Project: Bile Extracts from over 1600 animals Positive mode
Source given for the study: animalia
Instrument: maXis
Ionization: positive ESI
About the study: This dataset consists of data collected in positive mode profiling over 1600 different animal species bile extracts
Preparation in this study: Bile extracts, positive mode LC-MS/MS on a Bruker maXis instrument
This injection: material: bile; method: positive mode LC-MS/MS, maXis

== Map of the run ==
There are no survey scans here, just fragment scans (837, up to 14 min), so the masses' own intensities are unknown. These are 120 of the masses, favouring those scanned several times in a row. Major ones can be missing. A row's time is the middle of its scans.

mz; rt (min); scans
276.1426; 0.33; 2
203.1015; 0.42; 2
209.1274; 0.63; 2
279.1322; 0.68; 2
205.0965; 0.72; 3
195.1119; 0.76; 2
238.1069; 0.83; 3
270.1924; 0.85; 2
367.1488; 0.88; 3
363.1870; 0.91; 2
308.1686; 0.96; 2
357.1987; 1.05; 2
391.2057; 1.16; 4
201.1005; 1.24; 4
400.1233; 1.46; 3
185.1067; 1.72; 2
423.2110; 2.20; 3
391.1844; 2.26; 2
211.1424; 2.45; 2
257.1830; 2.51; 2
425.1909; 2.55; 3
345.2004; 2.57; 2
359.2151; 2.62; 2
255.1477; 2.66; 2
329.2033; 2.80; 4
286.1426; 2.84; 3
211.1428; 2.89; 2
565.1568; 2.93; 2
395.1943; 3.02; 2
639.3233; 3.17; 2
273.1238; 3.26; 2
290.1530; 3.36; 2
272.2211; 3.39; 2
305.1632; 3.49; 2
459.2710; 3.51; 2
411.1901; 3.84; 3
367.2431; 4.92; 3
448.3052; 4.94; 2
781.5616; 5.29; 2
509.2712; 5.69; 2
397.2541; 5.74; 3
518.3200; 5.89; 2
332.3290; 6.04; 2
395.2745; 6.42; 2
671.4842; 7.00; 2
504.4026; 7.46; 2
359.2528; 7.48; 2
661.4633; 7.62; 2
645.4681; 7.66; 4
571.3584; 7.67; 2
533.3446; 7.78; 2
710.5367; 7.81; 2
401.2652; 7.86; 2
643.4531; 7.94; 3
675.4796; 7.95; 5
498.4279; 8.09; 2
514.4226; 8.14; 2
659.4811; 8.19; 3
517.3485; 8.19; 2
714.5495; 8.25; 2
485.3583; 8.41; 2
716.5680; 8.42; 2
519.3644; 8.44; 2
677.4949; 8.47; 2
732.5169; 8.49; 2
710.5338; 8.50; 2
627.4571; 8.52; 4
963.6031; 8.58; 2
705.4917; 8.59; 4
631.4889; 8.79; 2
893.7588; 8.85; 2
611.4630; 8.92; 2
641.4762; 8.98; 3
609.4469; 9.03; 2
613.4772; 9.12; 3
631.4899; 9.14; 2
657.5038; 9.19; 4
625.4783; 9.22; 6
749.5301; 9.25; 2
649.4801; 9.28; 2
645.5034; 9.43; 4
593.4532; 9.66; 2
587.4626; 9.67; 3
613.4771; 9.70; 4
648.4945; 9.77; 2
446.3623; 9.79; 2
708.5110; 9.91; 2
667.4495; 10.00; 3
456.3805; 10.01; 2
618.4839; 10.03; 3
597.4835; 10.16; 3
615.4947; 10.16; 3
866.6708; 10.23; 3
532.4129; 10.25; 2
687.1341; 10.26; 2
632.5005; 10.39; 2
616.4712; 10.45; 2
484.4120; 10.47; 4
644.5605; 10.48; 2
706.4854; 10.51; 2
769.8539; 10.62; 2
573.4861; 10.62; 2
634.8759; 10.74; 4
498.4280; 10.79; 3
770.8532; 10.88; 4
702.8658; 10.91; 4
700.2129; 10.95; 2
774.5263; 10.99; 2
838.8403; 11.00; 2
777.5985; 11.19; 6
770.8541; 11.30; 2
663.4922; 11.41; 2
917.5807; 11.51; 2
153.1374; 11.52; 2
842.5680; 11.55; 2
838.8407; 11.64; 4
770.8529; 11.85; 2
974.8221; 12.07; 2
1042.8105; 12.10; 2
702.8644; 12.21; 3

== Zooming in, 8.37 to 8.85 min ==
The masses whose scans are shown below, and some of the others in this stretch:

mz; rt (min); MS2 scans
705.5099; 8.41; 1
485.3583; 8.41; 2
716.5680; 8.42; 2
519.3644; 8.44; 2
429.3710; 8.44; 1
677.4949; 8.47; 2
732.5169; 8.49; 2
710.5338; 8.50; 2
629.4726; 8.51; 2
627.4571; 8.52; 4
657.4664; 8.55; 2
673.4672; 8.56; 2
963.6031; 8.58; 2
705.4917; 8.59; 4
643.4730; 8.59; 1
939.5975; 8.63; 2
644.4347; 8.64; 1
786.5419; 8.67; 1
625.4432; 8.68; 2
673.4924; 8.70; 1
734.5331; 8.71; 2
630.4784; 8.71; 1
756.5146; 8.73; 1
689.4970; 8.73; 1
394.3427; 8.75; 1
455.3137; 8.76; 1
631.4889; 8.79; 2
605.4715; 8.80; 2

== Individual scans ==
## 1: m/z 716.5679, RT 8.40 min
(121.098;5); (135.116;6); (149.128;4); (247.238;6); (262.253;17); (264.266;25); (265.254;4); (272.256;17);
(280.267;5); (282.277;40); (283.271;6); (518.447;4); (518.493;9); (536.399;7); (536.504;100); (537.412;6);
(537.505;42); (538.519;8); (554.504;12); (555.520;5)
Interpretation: Composition C40H78NO9+; not identified further. Confidence 0.99. Likely class: Sphingolipids.
Fragment ions: 538.519: C34H68NO3+ | 536.504: C34H66NO3+ | 518.493: C34H64NO2+ | 282.277: C18H36NO+ | 272.256: C16H34NO2+ | 264.266: C18H34N+ | 262.253: C18H32N+ | 247.238: C18H31+ | 135.116: C10H15+

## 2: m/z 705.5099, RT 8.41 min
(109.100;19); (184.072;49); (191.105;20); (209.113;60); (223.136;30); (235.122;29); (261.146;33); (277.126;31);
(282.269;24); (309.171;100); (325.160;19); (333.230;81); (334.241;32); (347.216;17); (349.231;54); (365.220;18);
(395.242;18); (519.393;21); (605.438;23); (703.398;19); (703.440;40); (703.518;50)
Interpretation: Tentative composition C37H74N2O8P+. A better scan would help confirm this. Confidence 0.70.
Fragment ions: 605.438: C35H62N2O4P+ | 261.146: C16H21O3+ | 209.113: C7H17N2O5+ | 191.105: C12H15O2+ | 184.072: C5H15NO4P+ | 109.100: C8H13+

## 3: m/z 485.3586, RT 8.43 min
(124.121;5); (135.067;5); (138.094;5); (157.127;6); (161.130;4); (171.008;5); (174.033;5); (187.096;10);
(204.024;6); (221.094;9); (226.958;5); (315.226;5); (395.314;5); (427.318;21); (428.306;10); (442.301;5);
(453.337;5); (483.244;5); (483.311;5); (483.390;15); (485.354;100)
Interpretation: Tentative composition C29H50NaO4+. This ion alone may not settle the call.

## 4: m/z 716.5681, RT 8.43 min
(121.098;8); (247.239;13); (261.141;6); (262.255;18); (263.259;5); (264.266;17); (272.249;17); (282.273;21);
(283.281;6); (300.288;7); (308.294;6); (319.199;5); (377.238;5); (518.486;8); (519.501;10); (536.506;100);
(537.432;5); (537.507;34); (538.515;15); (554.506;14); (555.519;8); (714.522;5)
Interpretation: Composition C40H78NO9+; not identified further.

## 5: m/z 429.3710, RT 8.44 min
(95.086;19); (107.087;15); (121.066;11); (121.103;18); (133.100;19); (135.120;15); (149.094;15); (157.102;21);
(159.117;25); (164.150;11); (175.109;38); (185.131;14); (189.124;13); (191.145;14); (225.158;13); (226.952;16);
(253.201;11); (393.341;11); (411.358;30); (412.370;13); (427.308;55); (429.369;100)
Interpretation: Composition C29H49O2+; not identified further.

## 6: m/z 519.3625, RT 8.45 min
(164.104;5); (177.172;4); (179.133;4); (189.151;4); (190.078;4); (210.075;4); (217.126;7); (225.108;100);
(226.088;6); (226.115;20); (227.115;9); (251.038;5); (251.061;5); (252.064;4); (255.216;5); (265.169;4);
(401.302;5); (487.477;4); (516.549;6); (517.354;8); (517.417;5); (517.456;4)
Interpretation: C29H52NaO6+; most likely C29H52O6 as [M+Na]+. No structure assigned. A better scan would help confirm this. Confidence 0.70.
Fragment ions: 225.108: C10H18NaO4+

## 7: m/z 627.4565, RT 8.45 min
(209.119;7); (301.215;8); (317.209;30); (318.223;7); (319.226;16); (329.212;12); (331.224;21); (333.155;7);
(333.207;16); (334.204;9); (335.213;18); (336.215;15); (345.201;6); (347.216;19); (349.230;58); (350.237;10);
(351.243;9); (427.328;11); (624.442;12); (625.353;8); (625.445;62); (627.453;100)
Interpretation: Tentative composition C39H63O6+. A better scan would help confirm this.

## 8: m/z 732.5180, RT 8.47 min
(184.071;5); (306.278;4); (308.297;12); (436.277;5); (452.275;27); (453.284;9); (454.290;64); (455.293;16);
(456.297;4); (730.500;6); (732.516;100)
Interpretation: Tentative composition C39H75NO9P+. A better scan would help confirm this. Confidence 0.70.
Fragment ions: 732.516: C39H75NO9P+ (precursor) | 454.290: C21H45NO7P+ | 452.275: C21H43NO7P+ | 436.277: C21H43NO6P+ | 306.278: C20H36NO+ | 184.071: C5H15NO4P+

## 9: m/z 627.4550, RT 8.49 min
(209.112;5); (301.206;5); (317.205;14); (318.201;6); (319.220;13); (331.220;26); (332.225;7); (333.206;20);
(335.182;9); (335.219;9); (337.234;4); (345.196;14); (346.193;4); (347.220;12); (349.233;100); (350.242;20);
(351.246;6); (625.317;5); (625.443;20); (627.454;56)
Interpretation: Tentative composition C39H63O6+. A better scan would help confirm this. Confidence 0.60.
Fragment ions: 627.454: C39H63O6+ (precursor) | 349.233: C21H33O4+ | 347.220: C21H31O4+ | 337.234: C20H33O4+ | 335.219: C20H31O4+ | 335.182: C19H27O5+ | 333.206: C20H29O4+

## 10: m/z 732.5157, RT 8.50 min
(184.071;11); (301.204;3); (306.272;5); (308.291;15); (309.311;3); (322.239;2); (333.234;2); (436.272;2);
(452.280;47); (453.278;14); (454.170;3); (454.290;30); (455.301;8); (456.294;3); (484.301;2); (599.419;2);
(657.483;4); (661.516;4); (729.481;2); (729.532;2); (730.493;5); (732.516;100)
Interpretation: Tentative composition C39H75NO9P+. A better scan would help confirm this.

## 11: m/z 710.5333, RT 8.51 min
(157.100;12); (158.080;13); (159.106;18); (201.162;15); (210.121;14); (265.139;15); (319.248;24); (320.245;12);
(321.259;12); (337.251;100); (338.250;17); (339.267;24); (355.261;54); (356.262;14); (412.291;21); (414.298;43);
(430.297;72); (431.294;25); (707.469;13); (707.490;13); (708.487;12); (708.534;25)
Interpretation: By mass alone: 157.100 C12H13+.

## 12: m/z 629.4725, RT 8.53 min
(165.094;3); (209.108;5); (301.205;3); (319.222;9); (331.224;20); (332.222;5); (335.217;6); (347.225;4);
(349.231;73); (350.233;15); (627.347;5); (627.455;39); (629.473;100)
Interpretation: Tentative composition C37H66NaO6+. This ion alone may not settle the call. Confidence 0.67.
Fragment ions: 629.473: C37H66NaO6+ (precursor) | 349.231: C19H34NaO4+

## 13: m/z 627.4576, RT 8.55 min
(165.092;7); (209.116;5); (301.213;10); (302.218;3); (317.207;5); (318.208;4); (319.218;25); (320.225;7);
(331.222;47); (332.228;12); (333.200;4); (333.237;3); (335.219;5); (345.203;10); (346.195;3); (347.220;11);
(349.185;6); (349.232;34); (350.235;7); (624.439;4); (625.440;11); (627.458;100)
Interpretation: Tentative composition C39H63O6+. A better scan would help confirm this. Confidence 0.77.
Fragment ions: 627.458: C39H63O6+ (precursor) | 349.232: C21H33O4+ | 347.220: C21H31O4+ | 345.203: C21H29O4+ | 335.219: C20H31O4+ | 333.237: C21H33O3+ | 331.222: C21H31O3+ | 317.207: C20H29O3+ | 301.213: C20H29O2+ | 209.116: C12H17O3+
Chance of each structure for C39H62O6 [M+H]+: CC(C)CCCC(C)C1CCC2C3C(=O)C=C4CC(OC(=O)CCCCCCCC(=O)CCC(=O)O)CCC4(C)C3CCC12C: 0.07 | CC(C)CCCC(C)C1CCC2C3C(=O)CC4=CC(OC(=O)CCCCCCCC(=O)CCC(=O)O)CCC4(C)C3CCC12C: 0.03 | something else: 0.90

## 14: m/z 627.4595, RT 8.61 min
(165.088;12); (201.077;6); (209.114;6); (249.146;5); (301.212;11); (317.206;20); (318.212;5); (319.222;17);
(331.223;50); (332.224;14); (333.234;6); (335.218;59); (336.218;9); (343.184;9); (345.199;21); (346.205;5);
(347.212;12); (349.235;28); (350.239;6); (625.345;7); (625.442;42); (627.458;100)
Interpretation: Tentative composition C39H63O6+. A better scan would help confirm this. Confidence 0.78.
Fragment ions: 627.458: C39H63O6+ (precursor) | 349.235: C21H33O4+ | 335.218: C20H31O4+ | 331.223: C21H31O3+ | 319.222: C20H31O3+ | 317.206: C20H29O3+ | 301.212: C20H29O2+ | 249.146: C15H21O3+ | 209.114: C12H17O3+ | 165.088: C10H13O2+
Chance of each structure for C39H62O6 [M+H]+: CC(C)CCCC(C)C1CCC2C3C(=O)C=C4CC(OC(=O)CCCCCCCC(=O)CCC(=O)O)CCC4(C)C3CCC12C: 0.07 | CC(C)CCCC(C)C1CCC2C3C(=O)CC4=CC(OC(=O)CCCCCCCC(=O)CCC(=O)O)CCC4(C)C3CCC12C: 0.03 | something else: 0.90

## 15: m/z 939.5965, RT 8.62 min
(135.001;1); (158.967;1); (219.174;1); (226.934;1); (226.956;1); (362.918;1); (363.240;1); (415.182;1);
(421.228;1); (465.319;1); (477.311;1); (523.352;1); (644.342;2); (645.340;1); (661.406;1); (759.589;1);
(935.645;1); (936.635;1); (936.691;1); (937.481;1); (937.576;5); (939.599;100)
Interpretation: Tentative composition C51H88O13P+. A better scan would help confirm this.

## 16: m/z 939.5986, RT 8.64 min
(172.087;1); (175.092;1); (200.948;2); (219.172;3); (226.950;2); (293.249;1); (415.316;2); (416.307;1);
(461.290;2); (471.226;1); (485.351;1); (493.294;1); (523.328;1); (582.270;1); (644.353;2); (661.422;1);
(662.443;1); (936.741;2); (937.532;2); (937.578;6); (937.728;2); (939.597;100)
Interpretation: Tentative composition C51H88O13P+. A better scan would help confirm this. Confidence 0.70.
Fragment ions: 939.597: C51H88O13P+ (precursor) | 415.316: C27H43O3+ | 219.172: C15H23O+

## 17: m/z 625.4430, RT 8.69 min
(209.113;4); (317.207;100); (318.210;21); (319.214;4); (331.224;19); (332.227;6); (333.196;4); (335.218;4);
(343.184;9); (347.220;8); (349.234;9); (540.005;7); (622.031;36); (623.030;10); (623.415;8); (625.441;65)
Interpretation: Tentative composition C39H61O6+. The call may need more than this one scan. Confidence 0.54.
Fragment ions: 625.441: C39H61O6+ (precursor) | 349.234: C21H33O4+ | 347.220: C21H31O4+ | 335.218: C20H31O4+ | 331.224: C21H31O3+ | 317.207: C20H29O3+

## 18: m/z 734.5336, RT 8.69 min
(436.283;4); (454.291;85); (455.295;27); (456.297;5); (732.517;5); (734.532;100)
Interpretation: Tentatively CCCCCC=CCC=CCCCCCCCC(=O)OC1CCC2(C)C(CCC3C2CC(O)C2(C)C(C(C)CCC(=O)NCC(=O)O)CCC32)C1 or a related isomer (C44H73NO6, [M+Na]+). Confidence 0.70.

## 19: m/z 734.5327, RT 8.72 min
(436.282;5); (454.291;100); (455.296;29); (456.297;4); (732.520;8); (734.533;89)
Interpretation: Tentatively CCCCCC=CCC=CCCCCCCCC(=O)OC1CCC2(C)C(CCC3C2CC(O)C2(C)C(C(C)CCC(=O)NCC(=O)O)CCC32)C1 or a related isomer (C44H73NO6, [M+Na]+). Confidence 0.70.

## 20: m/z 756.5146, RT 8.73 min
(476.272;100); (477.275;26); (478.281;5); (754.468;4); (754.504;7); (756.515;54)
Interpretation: Elutes with scan 18, and together they fit one molecule, C44H73NO6, as [M+Na]+ there and [M+2Na-H]+ here. Without that clue: Probably PS 35:2, C41H76NO10P, as [M+H-H2O]+. A better scan would help confirm this. Confidence 0.71.
Fragment ions: 756.515: C41H75NO9P+ (precursor) | 476.272: C23H43NO7P+

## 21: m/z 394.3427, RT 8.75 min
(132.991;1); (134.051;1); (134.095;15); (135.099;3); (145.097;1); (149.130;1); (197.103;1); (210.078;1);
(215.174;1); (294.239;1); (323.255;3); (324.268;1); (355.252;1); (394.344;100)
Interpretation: C28H44N+; most likely C28H43N as [M+H]+. No structure assigned. Confidence 0.76. Likely class: Benzene and substituted derivatives. A better scan would help confirm this.
Fragment ions: 394.344: C28H44N+ (precursor) | 324.268: C23H34N+ | 134.095: C9H12N+

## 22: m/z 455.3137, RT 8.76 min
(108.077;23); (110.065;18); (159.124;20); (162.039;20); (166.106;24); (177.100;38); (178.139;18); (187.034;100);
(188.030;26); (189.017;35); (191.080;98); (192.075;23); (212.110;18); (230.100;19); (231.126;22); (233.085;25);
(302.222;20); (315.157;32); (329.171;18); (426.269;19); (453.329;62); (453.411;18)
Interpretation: Tentative composition C27H44NaO4+. A better scan would help confirm this. Much of the strong signal is not assigned to this ion.

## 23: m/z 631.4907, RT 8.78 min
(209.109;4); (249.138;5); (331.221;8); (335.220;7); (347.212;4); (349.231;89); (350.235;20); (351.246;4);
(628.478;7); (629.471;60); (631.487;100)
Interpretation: Tentative composition C37H68NaO6+. A better scan would help confirm this. Confidence 0.71.
Fragment ions: 631.487: C37H68NaO6+ (precursor) | 351.246: C19H36NaO4+ | 349.231: C19H34NaO4+

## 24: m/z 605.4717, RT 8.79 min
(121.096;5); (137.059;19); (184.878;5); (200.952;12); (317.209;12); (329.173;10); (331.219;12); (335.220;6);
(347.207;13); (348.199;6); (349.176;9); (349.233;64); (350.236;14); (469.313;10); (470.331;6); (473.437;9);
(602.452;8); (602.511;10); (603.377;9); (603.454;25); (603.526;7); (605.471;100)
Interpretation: Tentative composition C35H66NaO6+. A better scan would help confirm this.

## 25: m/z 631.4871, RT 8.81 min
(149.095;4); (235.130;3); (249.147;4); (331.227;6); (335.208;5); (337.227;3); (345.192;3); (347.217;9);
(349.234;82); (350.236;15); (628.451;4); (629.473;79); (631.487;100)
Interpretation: Composition C37H68NaO6+; not identified further. A better scan would help confirm this.

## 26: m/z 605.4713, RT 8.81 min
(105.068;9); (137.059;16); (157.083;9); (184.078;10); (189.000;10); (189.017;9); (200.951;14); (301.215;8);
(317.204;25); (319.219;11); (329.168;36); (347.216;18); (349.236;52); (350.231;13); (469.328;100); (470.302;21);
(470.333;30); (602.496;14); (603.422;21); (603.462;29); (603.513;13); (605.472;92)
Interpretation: Tentative composition C37H65O6+. A better scan would help confirm this. Much of the strong signal is not assigned to this ion.

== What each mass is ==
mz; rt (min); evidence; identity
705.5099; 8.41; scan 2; tentatively C37H74N2O8P+
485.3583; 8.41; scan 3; tentatively C29H50NaO4+
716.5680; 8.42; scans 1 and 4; C40H78NO9+
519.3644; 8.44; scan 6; probably C29H52O6 [M+Na]+
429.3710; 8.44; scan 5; probably C29H49O2+
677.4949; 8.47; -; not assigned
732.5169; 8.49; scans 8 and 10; tentatively C39H75NO9P+
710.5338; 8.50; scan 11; not assigned
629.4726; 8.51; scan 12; tentatively C37H66NaO6+
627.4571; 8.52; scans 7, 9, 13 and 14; tentatively C39H63O6+
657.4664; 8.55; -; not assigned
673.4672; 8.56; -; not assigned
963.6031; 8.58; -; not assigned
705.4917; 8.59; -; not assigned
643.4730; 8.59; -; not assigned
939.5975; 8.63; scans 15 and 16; tentatively C51H88O13P+
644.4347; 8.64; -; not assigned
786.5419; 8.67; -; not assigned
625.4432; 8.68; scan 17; tentatively C39H61O6+
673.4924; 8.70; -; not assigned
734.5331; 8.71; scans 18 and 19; tentatively CCCCCC=CCC=CCCCCCCCC(=O)OC1CCC2(C)C(CCC3C2CC(O)C2(C)C(C(C)CCC(=O)NCC(=O)O)CCC32)C1 or an isomer, C44H73NO6 [M+Na]+
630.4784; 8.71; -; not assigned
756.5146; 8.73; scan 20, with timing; likely PS 35:2, C41H76NO10P [M+H-H2O]+, though it may just be [M+2Na-H]+ of the molecule that gives 734.5331 (C44H73NO6)
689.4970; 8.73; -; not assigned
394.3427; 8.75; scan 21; probably C28H43N [M+H]+
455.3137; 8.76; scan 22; tentatively C27H44NaO4+ (the spectrum may be mixed)
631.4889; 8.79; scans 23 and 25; tentatively C37H68NaO6+
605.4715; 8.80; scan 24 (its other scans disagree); tentatively C35H66NaO6+